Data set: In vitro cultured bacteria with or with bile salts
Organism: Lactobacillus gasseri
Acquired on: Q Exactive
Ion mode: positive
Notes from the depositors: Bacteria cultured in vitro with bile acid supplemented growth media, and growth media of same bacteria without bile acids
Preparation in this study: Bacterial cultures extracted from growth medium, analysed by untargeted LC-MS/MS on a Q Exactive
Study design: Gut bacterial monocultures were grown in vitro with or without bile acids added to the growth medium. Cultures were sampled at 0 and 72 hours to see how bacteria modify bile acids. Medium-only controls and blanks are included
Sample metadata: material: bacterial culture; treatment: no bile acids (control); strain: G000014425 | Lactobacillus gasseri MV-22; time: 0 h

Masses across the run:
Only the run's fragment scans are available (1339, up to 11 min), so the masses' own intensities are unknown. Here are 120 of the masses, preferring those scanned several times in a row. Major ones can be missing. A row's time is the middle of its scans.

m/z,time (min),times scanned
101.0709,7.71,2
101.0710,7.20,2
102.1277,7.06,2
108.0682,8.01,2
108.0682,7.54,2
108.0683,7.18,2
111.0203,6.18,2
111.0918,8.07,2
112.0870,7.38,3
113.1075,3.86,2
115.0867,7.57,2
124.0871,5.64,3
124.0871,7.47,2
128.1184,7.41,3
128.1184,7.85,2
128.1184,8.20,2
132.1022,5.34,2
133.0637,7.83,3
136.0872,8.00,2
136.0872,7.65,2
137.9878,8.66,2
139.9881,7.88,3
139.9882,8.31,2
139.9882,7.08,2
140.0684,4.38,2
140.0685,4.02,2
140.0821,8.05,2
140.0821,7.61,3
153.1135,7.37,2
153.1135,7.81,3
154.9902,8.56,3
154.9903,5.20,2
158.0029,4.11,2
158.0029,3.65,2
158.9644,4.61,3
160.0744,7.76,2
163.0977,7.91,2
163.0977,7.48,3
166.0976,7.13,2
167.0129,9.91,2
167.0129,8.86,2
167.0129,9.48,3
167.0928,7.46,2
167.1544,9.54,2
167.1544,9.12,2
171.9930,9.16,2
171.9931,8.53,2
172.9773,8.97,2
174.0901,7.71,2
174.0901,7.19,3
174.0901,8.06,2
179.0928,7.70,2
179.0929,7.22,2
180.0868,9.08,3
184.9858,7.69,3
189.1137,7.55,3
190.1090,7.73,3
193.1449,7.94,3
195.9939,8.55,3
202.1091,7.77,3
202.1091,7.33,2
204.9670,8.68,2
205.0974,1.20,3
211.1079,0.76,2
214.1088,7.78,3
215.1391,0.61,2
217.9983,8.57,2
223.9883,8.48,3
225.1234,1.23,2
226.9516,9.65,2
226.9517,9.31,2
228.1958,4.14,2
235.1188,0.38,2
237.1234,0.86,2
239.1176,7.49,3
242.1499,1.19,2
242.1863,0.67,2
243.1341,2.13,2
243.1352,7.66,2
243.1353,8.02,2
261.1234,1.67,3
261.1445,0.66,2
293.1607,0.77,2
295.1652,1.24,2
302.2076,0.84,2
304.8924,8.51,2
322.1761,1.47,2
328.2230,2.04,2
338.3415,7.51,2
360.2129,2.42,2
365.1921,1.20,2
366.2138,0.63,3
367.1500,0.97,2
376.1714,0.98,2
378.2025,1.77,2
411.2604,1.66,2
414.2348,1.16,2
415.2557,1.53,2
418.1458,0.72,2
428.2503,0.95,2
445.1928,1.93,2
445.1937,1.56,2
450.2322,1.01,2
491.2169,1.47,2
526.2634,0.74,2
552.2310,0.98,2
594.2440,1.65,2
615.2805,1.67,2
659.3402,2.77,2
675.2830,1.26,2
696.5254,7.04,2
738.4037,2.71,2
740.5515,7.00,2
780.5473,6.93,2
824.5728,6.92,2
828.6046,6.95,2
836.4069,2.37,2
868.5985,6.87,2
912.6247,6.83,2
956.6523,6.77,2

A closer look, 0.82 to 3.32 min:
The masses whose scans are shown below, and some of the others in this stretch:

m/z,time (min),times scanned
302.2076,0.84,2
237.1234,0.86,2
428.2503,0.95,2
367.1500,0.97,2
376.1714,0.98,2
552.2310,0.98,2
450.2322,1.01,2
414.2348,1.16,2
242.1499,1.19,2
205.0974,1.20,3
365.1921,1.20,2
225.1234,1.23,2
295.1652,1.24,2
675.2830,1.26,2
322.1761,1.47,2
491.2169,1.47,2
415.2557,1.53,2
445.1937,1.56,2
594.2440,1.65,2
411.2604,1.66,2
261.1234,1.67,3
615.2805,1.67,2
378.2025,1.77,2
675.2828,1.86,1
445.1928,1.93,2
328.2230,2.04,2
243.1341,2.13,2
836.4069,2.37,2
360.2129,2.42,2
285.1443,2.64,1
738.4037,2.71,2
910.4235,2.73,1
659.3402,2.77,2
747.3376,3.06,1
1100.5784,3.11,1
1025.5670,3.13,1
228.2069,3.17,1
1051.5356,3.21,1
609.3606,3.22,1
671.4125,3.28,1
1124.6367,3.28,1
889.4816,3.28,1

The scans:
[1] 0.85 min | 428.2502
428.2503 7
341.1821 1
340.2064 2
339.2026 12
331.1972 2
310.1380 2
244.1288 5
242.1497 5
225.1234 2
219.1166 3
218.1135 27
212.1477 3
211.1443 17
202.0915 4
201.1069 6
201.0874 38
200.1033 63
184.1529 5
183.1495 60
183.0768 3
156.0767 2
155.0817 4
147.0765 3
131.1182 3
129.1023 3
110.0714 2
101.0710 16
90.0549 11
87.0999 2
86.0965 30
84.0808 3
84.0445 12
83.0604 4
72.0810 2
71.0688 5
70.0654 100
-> [M+H]+ of C19H33N5O6; a weak lead is CCC(C)C(NC(=O)C1CCCN1)C(=O)NC(CCC(N)=O)C(=O)NC(C)C(=O)O or something close to it. Confidence 0.53. Likely class: Polypeptides.
Structure candidates for C19H33N5O6 [M+H]+, most likely first: CCC(C)C(NC(=O)C1CCCN1)C(=O)NC(CCC(N)=O)C(=O)NC(C)C(=O)O (24%) | CC(C)CC(NC(=O)C1CCCN1)C(=O)NC(CCC(N)=O)C(=O)NC(C)C(=O)O (13%) | none of these (63%)
Annotated peaks: 70.0654 = C4H8N+ | 83.0604 = C4H7N2+ | 84.0445 = C4H6NO+ | 86.0965 = C5H12N+ | 90.0549 = C3H8NO2+ | 101.0710 = C4H9N2O+ | 183.1495 = C10H19N2O+ | 200.1033 = C8H14N3O3+ | 201.0874 = C8H13N2O4+ | 211.1443 = C11H19N2O2+ | 218.1135 = C8H16N3O4+ | 242.1497 = C11H20N3O3+ | 244.1288 = C10H18N3O4+ | 339.2026 = C16H27N4O4+ loss of C3H7NO2 | 428.2503 = C19H34N5O6+ precursor

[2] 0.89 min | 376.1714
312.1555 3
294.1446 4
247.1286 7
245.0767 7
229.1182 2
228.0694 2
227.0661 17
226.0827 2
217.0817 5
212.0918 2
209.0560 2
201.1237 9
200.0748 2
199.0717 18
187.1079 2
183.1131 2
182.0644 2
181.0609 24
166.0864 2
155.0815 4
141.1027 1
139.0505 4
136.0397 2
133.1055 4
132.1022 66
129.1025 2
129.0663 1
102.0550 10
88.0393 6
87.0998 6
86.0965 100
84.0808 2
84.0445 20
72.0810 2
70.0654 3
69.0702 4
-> [M+H]+ of C15H25N3O8; a weak lead is Glu-Asp-Ile, CCC(C)C(NC(=O)C(CC(=O)O)NC(=O)C(N)CCC(=O)O)C(=O)O or something close to it. Confidence 0.52. Likely class: Polypeptides.
Structure candidates for C15H25N3O8 [M+H]+, most likely first: Glu-Asp-Ile, CCC(C)C(NC(=O)C(CC(=O)O)NC(=O)C(N)CCC(=O)O)C(=O)O (28%) | Glu-Asp-Leu, CC(C)CC(NC(=O)C(CC(=O)O)NC(=O)C(N)CCC(=O)O)C(=O)O (5%) | none of these (67%)
Annotated peaks: 84.0445 = C4H6NO+ | 86.0965 = C5H12N+ | 88.0393 = C3H6NO2+ | 102.0550 = C4H8NO2+ | 132.1022 = C6H14NO2+ | 181.0609 = C8H9N2O3+ | 199.0717 = C8H11N2O4+ | 201.1237 = C9H17N2O3+ | 217.0817 = C8H13N2O5+ | 227.0661 = C9H11N2O5+ | 245.0767 = C9H13N2O6+ | 247.1286 = C10H19N2O5+ | 294.1446 = C14H20N3O4+

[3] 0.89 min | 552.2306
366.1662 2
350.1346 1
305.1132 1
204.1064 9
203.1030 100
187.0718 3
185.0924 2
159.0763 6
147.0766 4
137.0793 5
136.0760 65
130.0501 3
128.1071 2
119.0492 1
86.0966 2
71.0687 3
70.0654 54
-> [M+H]+ of C24H33N5O10; a weak lead is CC(NC(=O)C(N)CC(=O)O)C(=O)NC(Cc1ccc(O)cc1)C(=O)N1CCCC1C(=O)NC(CO)C(=O)O or something close to it. Confidence 0.52. Likely class: Polypeptides.
Structure candidates for C24H33N5O10 [M+H]+, most likely first: CC(NC(=O)C(N)CC(=O)O)C(=O)NC(Cc1ccc(O)cc1)C(=O)N1CCCC1C(=O)NC(CO)C(=O)O (24%) | NCC(=O)NC(CCC(=O)O)C(=O)NC(Cc1ccc(O)cc1)C(=O)N1CCCC1C(=O)NC(CO)C(=O)O (in silico) (3%) | none of these (73%)
Annotated peaks: 70.0654 = C4H8N+ | 136.0760 = C8H10NO+ | 159.0763 = C6H11N2O3+ | 203.1030 = C8H15N2O4+

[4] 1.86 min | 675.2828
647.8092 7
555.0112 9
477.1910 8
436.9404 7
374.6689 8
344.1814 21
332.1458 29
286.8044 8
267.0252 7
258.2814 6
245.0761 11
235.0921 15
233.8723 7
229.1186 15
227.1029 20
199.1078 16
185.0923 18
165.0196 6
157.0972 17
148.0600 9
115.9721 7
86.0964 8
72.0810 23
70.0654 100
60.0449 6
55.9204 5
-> Small ions: 157.0972 C7H13N2O2+, 86.0964 C5H12N+, 72.0810 C4H10N+, 70.0654 C4H8N+, 60.0449 C2H6NO+.

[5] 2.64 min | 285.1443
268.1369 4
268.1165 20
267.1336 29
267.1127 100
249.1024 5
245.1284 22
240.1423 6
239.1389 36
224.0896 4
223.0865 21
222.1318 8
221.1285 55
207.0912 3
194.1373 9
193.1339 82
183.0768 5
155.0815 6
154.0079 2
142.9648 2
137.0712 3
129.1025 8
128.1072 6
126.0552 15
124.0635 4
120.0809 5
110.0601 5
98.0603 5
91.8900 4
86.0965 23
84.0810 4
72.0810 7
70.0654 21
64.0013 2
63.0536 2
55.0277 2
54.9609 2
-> Likely formula C13H20N2O5 ([M+H]+, ion C13H21N2O5+). Confidence 0.97. Likely class: Carboxylic acids and derivatives.
Annotated peaks: 70.0654 = C4H8N+ | 72.0810 = C4H10N+ | 84.0810 = C5H10N+ | 86.0965 = C5H12N+ | 98.0603 = C5H8NO+ | 110.0601 = C6H8NO+ | 120.0809 = C8H10N+ | 126.0552 = C6H8NO2+ | 128.1072 = C7H14NO+ | 129.1025 = C6H13N2O+ | 155.0815 = C7H11N2O2+ | 183.0768 = C8H11N2O3+ | 193.1339 = C11H17N2O+ loss of C2H4O4 | 221.1285 = C12H17N2O2+ loss of CH2O2 + H2O | 239.1389 = C12H19N2O3+ loss of CH2O2 | 267.1336 = C13H19N2O4+ loss of H2O

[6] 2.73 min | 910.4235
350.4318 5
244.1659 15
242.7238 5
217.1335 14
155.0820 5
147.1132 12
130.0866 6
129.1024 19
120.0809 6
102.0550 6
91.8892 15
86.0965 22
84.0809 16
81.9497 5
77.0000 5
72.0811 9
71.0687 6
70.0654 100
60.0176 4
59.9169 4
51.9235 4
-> Small ions: 155.0820 C7H11N2O2+, 147.1132 C6H15N2O2+, 130.0866 C6H12NO2+, 129.1024 C6H13N2O+, 120.0809 C8H10N+, 102.0550 C4H8NO2+, 86.0965 C5H12N+, 84.0809 C5H10N+, 72.0811 C4H10N+, 70.0654 C4H8N+.

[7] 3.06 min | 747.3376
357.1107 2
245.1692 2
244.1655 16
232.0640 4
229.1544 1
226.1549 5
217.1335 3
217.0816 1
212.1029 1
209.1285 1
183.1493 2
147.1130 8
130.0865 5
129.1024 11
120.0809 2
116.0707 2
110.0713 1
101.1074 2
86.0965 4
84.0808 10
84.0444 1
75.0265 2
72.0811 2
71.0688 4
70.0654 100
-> Best ion formula, uncertain: C35H51N6O10S+. Confidence 0.59.
Annotated peaks: 70.0654 = C4H8N+ | 84.0808 = C5H10N+ | 129.1024 = C6H13N2O+ | 130.0865 = C6H12NO2+ | 147.1130 = C6H15N2O2+ | 226.1549 = C11H20N3O2+ | 232.0640 = C9H14NO4S+ | 244.1655 = C11H22N3O3+

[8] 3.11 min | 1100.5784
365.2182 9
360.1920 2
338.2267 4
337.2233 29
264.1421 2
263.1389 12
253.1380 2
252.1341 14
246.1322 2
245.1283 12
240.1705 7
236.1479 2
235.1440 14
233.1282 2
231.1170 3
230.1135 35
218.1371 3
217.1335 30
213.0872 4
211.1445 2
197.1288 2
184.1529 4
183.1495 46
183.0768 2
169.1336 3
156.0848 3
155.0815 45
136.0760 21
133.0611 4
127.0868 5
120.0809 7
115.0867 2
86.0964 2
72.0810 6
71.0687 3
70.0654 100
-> [M+H]+ of C55H77N11O13; a weak lead is CCC(C)C(NC(=O)C1CCCN1C(=O)CNC(=O)C1CCCN1C(=O)C(Cc1ccccc1)NC(=O)C1CCCN1C(=O)C(Cc1ccc(O)cc1)NC(=O)C(N)C(C)C)C(=O)N1CCCC1C(=O)NC(CC(N)=O)C(=O)O or something close to it. Confidence 0.56. Likely class: Carboxylic acids and derivatives.
Annotated peaks: 70.0654 = C4H8N+ | 72.0810 = C4H10N+ | 120.0809 = C8H10N+ | 127.0868 = C6H11N2O+ | 136.0760 = C8H10NO+ | 155.0815 = C7H11N2O2+ | 183.1495 = C10H19N2O+ | 213.0872 = C9H13N2O4+ | 217.1335 = C13H17N2O+ | 230.1135 = C9H16N3O4+ | 235.1440 = C13H19N2O2+ | 240.1705 = C12H22N3O2+ | 245.1283 = C14H17N2O2+ | 252.1341 = C12H18N3O3+ | 263.1389 = C14H19N2O3+

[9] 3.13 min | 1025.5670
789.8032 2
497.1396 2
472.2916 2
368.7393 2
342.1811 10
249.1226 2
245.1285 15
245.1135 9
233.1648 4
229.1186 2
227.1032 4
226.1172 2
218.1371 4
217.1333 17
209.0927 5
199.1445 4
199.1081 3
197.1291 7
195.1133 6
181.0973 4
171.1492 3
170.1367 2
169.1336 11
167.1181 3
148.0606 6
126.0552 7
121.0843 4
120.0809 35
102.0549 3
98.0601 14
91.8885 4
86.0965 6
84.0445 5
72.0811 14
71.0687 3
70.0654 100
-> Best ion formula, uncertain: C50H77N10O13+. Confidence 0.75.
Annotated peaks: 70.0654 = C4H8N+ | 72.0811 = C4H10N+ | 84.0445 = C4H6NO+ | 86.0965 = C5H12N+ | 98.0601 = C5H8NO+ | 120.0809 = C8H10N+ | 126.0552 = C6H8NO2+ | 148.0606 = C5H10NO4+ | 169.1336 = C9H17N2O+ | 195.1133 = C10H15N2O2+ | 197.1291 = C10H17N2O2+ | 209.0927 = C10H13N2O3+ | 217.1333 = C13H17N2O+ | 245.1135 = C10H17N2O5+ | 245.1285 = C14H17N2O2+ | 342.1811 = C19H24N3O3+

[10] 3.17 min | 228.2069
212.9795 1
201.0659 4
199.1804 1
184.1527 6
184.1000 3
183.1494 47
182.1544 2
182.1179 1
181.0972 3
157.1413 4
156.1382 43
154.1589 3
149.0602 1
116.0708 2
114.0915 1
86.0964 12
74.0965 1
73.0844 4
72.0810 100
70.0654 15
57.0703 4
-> Best ion formula, uncertain: C12H26N3O+. Confidence 0.58.
Annotated peaks: 70.0654 = C4H8N+ | 72.0810 = C4H10N+ | 86.0964 = C5H12N+ | 156.1382 = C9H18NO+ loss of C3H8N2 | 183.1494 = C10H19N2O+ loss of C2H7N

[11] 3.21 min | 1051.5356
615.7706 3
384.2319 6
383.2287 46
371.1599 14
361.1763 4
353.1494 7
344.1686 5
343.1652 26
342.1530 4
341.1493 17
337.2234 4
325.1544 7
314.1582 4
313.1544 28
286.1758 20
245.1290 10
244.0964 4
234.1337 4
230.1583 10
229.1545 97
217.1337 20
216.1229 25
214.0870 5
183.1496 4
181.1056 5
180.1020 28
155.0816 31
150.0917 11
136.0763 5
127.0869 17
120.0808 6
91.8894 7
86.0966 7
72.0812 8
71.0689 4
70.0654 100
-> Likely formula C52H74N8O15 ([M+H]+, ion C52H75N8O15+). Confidence 0.80. Likely class: Carboxylic acids and derivatives.
Annotated peaks: 70.0654 = C4H8N+ | 72.0812 = C4H10N+ | 86.0966 = C5H12N+ | 120.0808 = C8H10N+ | 127.0869 = C6H11N2O+ | 136.0763 = C8H10NO+ | 150.0917 = C9H12NO+ | 155.0816 = C7H11N2O2+ | 180.1020 = C10H14NO2+ | 183.1496 = C10H19N2O+ | 214.0870 = C13H12NO2+ | 216.1229 = C10H18NO4+ | 217.1337 = C13H17N2O+ | 229.1545 = C11H21N2O3+ | 244.0964 = C14H14NO3+ | 245.1290 = C14H17N2O2+ | 286.1758 = C13H24N3O4+ | 313.1544 = C18H21N2O3+ | 325.1544 = C19H21N2O3+ | 341.1493 = C19H21N2O4+ | 343.1652 = C19H23N2O4+ | 353.1494 = C20H21N2O4+ | 371.1599 = C20H23N2O5+

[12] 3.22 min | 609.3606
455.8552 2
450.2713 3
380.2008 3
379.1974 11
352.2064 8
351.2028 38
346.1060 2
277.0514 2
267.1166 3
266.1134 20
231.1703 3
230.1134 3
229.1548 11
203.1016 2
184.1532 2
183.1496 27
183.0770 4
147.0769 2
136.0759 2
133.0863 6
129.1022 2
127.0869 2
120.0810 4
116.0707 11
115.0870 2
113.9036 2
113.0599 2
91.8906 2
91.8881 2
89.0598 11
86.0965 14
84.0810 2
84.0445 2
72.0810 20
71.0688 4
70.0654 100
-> Best ion formula, uncertain: C29H49N6O8+. Confidence 0.82.
Annotated peaks: 70.0654 = C4H8N+ | 72.0810 = C4H10N+ | 86.0965 = C5H12N+ | 116.0707 = C5H10NO2+ | 120.0810 = C8H10N+ | 183.1496 = C10H19N2O+ | 229.1548 = C11H21N2O3+ | 266.1134 = C12H16N3O4+ | 379.1974 = C18H27N4O5+

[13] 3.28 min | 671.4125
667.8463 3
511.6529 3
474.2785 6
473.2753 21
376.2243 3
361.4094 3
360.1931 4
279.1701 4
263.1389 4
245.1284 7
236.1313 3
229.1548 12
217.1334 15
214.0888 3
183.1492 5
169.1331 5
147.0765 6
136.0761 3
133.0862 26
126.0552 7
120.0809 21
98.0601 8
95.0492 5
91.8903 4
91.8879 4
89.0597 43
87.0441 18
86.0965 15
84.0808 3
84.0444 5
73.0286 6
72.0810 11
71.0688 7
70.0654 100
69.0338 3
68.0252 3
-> Best ion formula, uncertain: C35H55N6O7+. A better scan would help confirm this. Confidence 0.64.
Structure candidates for C35H54N6O7 [M+H]+, most likely first: CC(C)CC(NC(=O)C(Cc1ccccc1)NC(=O)C1CCCN1C(=O)C1CCCN1C(=O)C(NC(=O)C(N)C(C)C)C(C)C)C(=O)O (32%) | none of these (68%)
Annotated peaks: 70.0654 = C4H8N+ | 72.0810 = C4H10N+ | 73.0286 = C3H5O2+ | 84.0444 = C4H6NO+ | 86.0965 = C5H12N+ | 87.0441 = C4H7O2+ | 95.0492 = C6H7O+ | 98.0601 = C5H8NO+ | 120.0809 = C8H10N+ | 126.0552 = C6H8NO2+ | 147.0765 = C5H11N2O3+ | 169.1331 = C9H17N2O+ | 183.1492 = C10H19N2O+ | 217.1334 = C13H17N2O+ | 229.1548 = C11H21N2O3+ | 245.1284 = C14H17N2O2+ | 279.1701 = C15H23N2O3+ | 473.2753 = C25H37N4O5+

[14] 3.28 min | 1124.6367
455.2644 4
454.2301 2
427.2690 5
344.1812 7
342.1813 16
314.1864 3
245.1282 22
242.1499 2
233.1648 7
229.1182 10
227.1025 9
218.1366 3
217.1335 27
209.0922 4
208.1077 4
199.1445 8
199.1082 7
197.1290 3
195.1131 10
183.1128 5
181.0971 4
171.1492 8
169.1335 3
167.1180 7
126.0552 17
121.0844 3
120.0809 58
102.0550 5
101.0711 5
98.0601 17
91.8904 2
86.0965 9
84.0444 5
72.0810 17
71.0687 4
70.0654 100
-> Small ions: 171.1492 C9H19N2O+, 167.1180 C9H15N2O+, 126.0552 C6H8NO2+, 120.0809 C8H10N+, 102.0550 C4H8NO2+, 101.0711 C4H9N2O+, 98.0601 C5H8NO+, 86.0965 C5H12N+, 84.0444 C4H6NO+, 72.0810 C4H10N+, 70.0654 C4H8N+.

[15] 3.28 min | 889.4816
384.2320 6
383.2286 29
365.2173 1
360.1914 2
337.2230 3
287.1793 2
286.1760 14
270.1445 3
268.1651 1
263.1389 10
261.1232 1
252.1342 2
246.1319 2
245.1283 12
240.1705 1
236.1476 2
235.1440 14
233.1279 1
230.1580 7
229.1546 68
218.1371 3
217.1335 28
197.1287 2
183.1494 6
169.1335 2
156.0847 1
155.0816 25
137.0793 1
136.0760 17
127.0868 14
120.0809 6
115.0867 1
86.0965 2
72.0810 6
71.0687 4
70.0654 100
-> [M+H]+ of C46H64N8O10; a weak lead is CCC(C)C(NC(=O)C1CCCN1C(=O)CNC(=O)C1CCCN1C(=O)C(Cc1ccccc1)NC(=O)C1CCCN1C(=O)C(Cc1ccc(O)cc1)NC(=O)C(N)C(C)C)C(=O)O or something close to it. Confidence 0.52. Likely class: Carboxylic acids and derivatives.
Structure candidates for C46H64N8O10 [M+H]+, most likely first: CCC(C)C(NC(=O)C1CCCN1C(=O)CNC(=O)C1CCCN1C(=O)C(Cc1ccccc1)NC(=O)C1CCCN1C(=O)C(Cc1ccc(O)cc1)NC(=O)C(N)C(C)C)C(=O)O (23%) | CCC(C)C(NC(=O)C1CCCN1C(=O)CNC(=O)C1CCCN1C(=O)C(Cc1ccccc1)NC(=O)C1CCCN1C(=O)C(NC(=O)C(N)Cc1ccc(O)cc1)C(C)C)C(=O)O (in silico) (3%) | none of these (74%)
Annotated peaks: 70.0654 = C4H8N+ | 72.0810 = C4H10N+ | 120.0809 = C8H10N+ | 127.0868 = C6H11N2O+ | 136.0760 = C8H10NO+ | 155.0816 = C7H11N2O2+ | 183.1494 = C10H19N2O+ | 217.1335 = C13H17N2O+ | 229.1546 = C11H21N2O3+ | 235.1440 = C13H19N2O2+ | 245.1283 = C14H17N2O2+ | 263.1389 = C14H19N2O3+ | 286.1760 = C13H24N3O4+

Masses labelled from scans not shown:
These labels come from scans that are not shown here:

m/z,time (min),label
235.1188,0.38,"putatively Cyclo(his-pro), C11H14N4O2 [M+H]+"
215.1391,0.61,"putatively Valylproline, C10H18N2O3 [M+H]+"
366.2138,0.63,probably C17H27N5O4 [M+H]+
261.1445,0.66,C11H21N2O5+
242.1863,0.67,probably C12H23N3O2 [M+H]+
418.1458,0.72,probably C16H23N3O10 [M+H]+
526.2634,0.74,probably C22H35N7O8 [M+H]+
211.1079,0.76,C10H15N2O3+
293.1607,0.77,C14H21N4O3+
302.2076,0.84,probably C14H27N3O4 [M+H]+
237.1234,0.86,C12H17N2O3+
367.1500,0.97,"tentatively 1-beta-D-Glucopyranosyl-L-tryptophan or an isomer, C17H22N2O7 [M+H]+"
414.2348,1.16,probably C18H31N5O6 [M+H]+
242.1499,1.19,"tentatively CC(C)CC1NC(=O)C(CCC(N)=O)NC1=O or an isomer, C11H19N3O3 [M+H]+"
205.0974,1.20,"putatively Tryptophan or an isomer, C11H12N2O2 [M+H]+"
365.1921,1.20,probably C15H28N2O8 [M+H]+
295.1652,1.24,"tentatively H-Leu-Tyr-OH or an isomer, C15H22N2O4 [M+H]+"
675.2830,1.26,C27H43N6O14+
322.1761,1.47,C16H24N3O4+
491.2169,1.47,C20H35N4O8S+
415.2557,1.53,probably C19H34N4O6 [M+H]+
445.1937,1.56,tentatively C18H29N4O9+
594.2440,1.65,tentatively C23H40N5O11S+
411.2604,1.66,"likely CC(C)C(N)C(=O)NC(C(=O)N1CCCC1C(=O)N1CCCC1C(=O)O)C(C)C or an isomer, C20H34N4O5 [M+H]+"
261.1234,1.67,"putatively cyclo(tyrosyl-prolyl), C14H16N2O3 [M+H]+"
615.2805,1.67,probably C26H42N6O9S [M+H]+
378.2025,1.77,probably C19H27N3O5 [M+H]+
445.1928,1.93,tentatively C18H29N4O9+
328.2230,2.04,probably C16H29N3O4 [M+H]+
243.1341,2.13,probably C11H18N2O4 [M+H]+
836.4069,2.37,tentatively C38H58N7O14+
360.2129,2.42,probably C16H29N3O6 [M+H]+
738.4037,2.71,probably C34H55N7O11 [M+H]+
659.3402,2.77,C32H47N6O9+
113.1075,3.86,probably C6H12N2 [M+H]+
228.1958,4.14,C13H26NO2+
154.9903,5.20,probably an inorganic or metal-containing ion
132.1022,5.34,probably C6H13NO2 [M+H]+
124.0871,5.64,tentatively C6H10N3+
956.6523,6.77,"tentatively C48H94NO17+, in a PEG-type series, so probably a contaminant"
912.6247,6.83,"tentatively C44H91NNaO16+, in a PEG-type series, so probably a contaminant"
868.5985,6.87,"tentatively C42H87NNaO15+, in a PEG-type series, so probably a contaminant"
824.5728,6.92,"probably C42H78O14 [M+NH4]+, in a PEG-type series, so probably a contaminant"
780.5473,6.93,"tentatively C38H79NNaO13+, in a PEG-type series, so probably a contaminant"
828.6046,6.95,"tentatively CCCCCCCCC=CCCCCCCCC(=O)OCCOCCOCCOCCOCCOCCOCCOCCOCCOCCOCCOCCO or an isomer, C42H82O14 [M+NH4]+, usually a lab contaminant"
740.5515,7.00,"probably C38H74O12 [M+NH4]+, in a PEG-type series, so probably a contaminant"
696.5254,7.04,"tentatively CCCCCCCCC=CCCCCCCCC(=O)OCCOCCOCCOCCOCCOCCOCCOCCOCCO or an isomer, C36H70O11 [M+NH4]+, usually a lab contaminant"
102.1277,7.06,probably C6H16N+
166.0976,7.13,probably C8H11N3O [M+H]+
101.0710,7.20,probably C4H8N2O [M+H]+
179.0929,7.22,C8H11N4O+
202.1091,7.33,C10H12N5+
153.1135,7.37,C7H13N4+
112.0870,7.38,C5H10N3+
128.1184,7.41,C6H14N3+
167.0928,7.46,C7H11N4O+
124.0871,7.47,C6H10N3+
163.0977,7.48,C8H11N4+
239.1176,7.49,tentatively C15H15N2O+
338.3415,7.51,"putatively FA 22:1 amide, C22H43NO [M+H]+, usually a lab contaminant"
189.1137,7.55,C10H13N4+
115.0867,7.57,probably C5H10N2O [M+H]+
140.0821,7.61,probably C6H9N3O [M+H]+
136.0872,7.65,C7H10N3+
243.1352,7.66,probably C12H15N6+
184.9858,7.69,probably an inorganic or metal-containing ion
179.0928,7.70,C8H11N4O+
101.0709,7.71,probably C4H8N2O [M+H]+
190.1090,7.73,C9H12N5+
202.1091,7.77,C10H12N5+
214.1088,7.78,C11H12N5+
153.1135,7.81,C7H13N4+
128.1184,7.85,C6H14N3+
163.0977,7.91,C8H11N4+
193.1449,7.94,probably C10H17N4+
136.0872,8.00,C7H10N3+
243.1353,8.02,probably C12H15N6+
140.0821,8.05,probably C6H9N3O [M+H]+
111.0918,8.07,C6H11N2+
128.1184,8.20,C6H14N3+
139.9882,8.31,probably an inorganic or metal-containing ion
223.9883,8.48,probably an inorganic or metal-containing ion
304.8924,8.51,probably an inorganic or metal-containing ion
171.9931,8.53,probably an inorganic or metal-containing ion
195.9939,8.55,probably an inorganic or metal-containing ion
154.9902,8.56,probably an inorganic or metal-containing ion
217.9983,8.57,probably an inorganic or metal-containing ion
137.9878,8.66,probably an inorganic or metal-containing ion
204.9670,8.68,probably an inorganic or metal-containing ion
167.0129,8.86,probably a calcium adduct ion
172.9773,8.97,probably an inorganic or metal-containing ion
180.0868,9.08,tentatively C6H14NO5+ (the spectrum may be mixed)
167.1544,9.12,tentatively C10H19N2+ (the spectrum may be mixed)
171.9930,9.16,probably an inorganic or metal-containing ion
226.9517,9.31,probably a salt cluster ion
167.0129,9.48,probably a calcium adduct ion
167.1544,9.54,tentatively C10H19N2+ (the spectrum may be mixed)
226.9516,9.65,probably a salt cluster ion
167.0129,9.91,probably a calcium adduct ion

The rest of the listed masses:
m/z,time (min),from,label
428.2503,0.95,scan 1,"tentatively CCC(C)C(NC(=O)C1CCCN1)C(=O)NC(CCC(N)=O)C(=O)NC(C)C(=O)O or an isomer, C19H33N5O6 [M+H]+"
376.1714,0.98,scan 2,"tentatively Glu-Asp-Ile or an isomer, C15H25N3O8 [M+H]+"
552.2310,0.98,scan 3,"tentatively CC(NC(=O)C(N)CC(=O)O)C(=O)NC(Cc1ccc(O)cc1)C(=O)N1CCCC1C(=O)NC(CO)C(=O)O or an isomer, C24H33N5O10 [M+H]+"
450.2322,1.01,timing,probably [M+Na]+ of the molecule that gives 428.2503 (C19H33N5O6)
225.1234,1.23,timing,probably [M+H-NH3]+ of the molecule that gives 242.1499 (tentatively CC(C)CC1NC(=O)C(CCC(N)=O)NC1=O or an isomer)
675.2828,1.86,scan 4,unknown
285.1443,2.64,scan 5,probably C13H20N2O5 [M+H]+
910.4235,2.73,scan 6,unknown
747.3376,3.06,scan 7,tentatively C35H51N6O10S+
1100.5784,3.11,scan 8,"tentatively CCC(C)C(NC(=O)C1CCCN1C(=O)CNC(=O)C1CCCN1C(=O)C(Cc1ccccc1)NC(=O)C1CCCN1C(=O)C(Cc1ccc(O)cc1)NC(=O)C(N)C(C)C)C(=O)N1CCCC1C(=O)NC(CC(N)=O)C(=O)O or an isomer, C55H77N11O13 [M+H]+"
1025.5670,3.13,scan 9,tentatively C50H77N10O13+
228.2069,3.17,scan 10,tentatively C12H26N3O+
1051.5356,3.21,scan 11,probably C52H74N8O15 [M+H]+
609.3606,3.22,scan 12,tentatively C29H49N6O8+
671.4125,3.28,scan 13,tentatively C35H55N6O7+
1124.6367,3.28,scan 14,unknown
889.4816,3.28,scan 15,"tentatively CCC(C)C(NC(=O)C1CCCN1C(=O)CNC(=O)C1CCCN1C(=O)C(Cc1ccccc1)NC(=O)C1CCCN1C(=O)C(Cc1ccc(O)cc1)NC(=O)C(N)C(C)C)C(=O)O or an isomer, C46H64N8O10 [M+H]+"
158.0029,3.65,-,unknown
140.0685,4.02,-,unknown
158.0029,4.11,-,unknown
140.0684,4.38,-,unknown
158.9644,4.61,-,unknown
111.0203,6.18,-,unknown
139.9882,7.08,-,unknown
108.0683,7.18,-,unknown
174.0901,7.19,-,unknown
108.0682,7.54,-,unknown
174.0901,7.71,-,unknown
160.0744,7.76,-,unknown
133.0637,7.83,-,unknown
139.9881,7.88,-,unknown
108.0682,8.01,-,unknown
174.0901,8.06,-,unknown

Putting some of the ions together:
- At 0.95 min, 2 masses probably come from one molecule, tentatively CCC(C)C(NC(=O)C1CCCN1)C(=O)NC(CCC(N)=O)C(=O)NC(C)C(=O)O or an isomer (C19H33N5O6): 428.2503 [M+H]+ and 450.2322 [M+Na]+.
- At 1.19 min, 2 masses probably come from one molecule, tentatively CC(C)CC1NC(=O)C(CCC(N)=O)NC1=O or an isomer (C11H19N3O3): 242.1499 [M+H]+ and 225.1234 [M+H-NH3]+.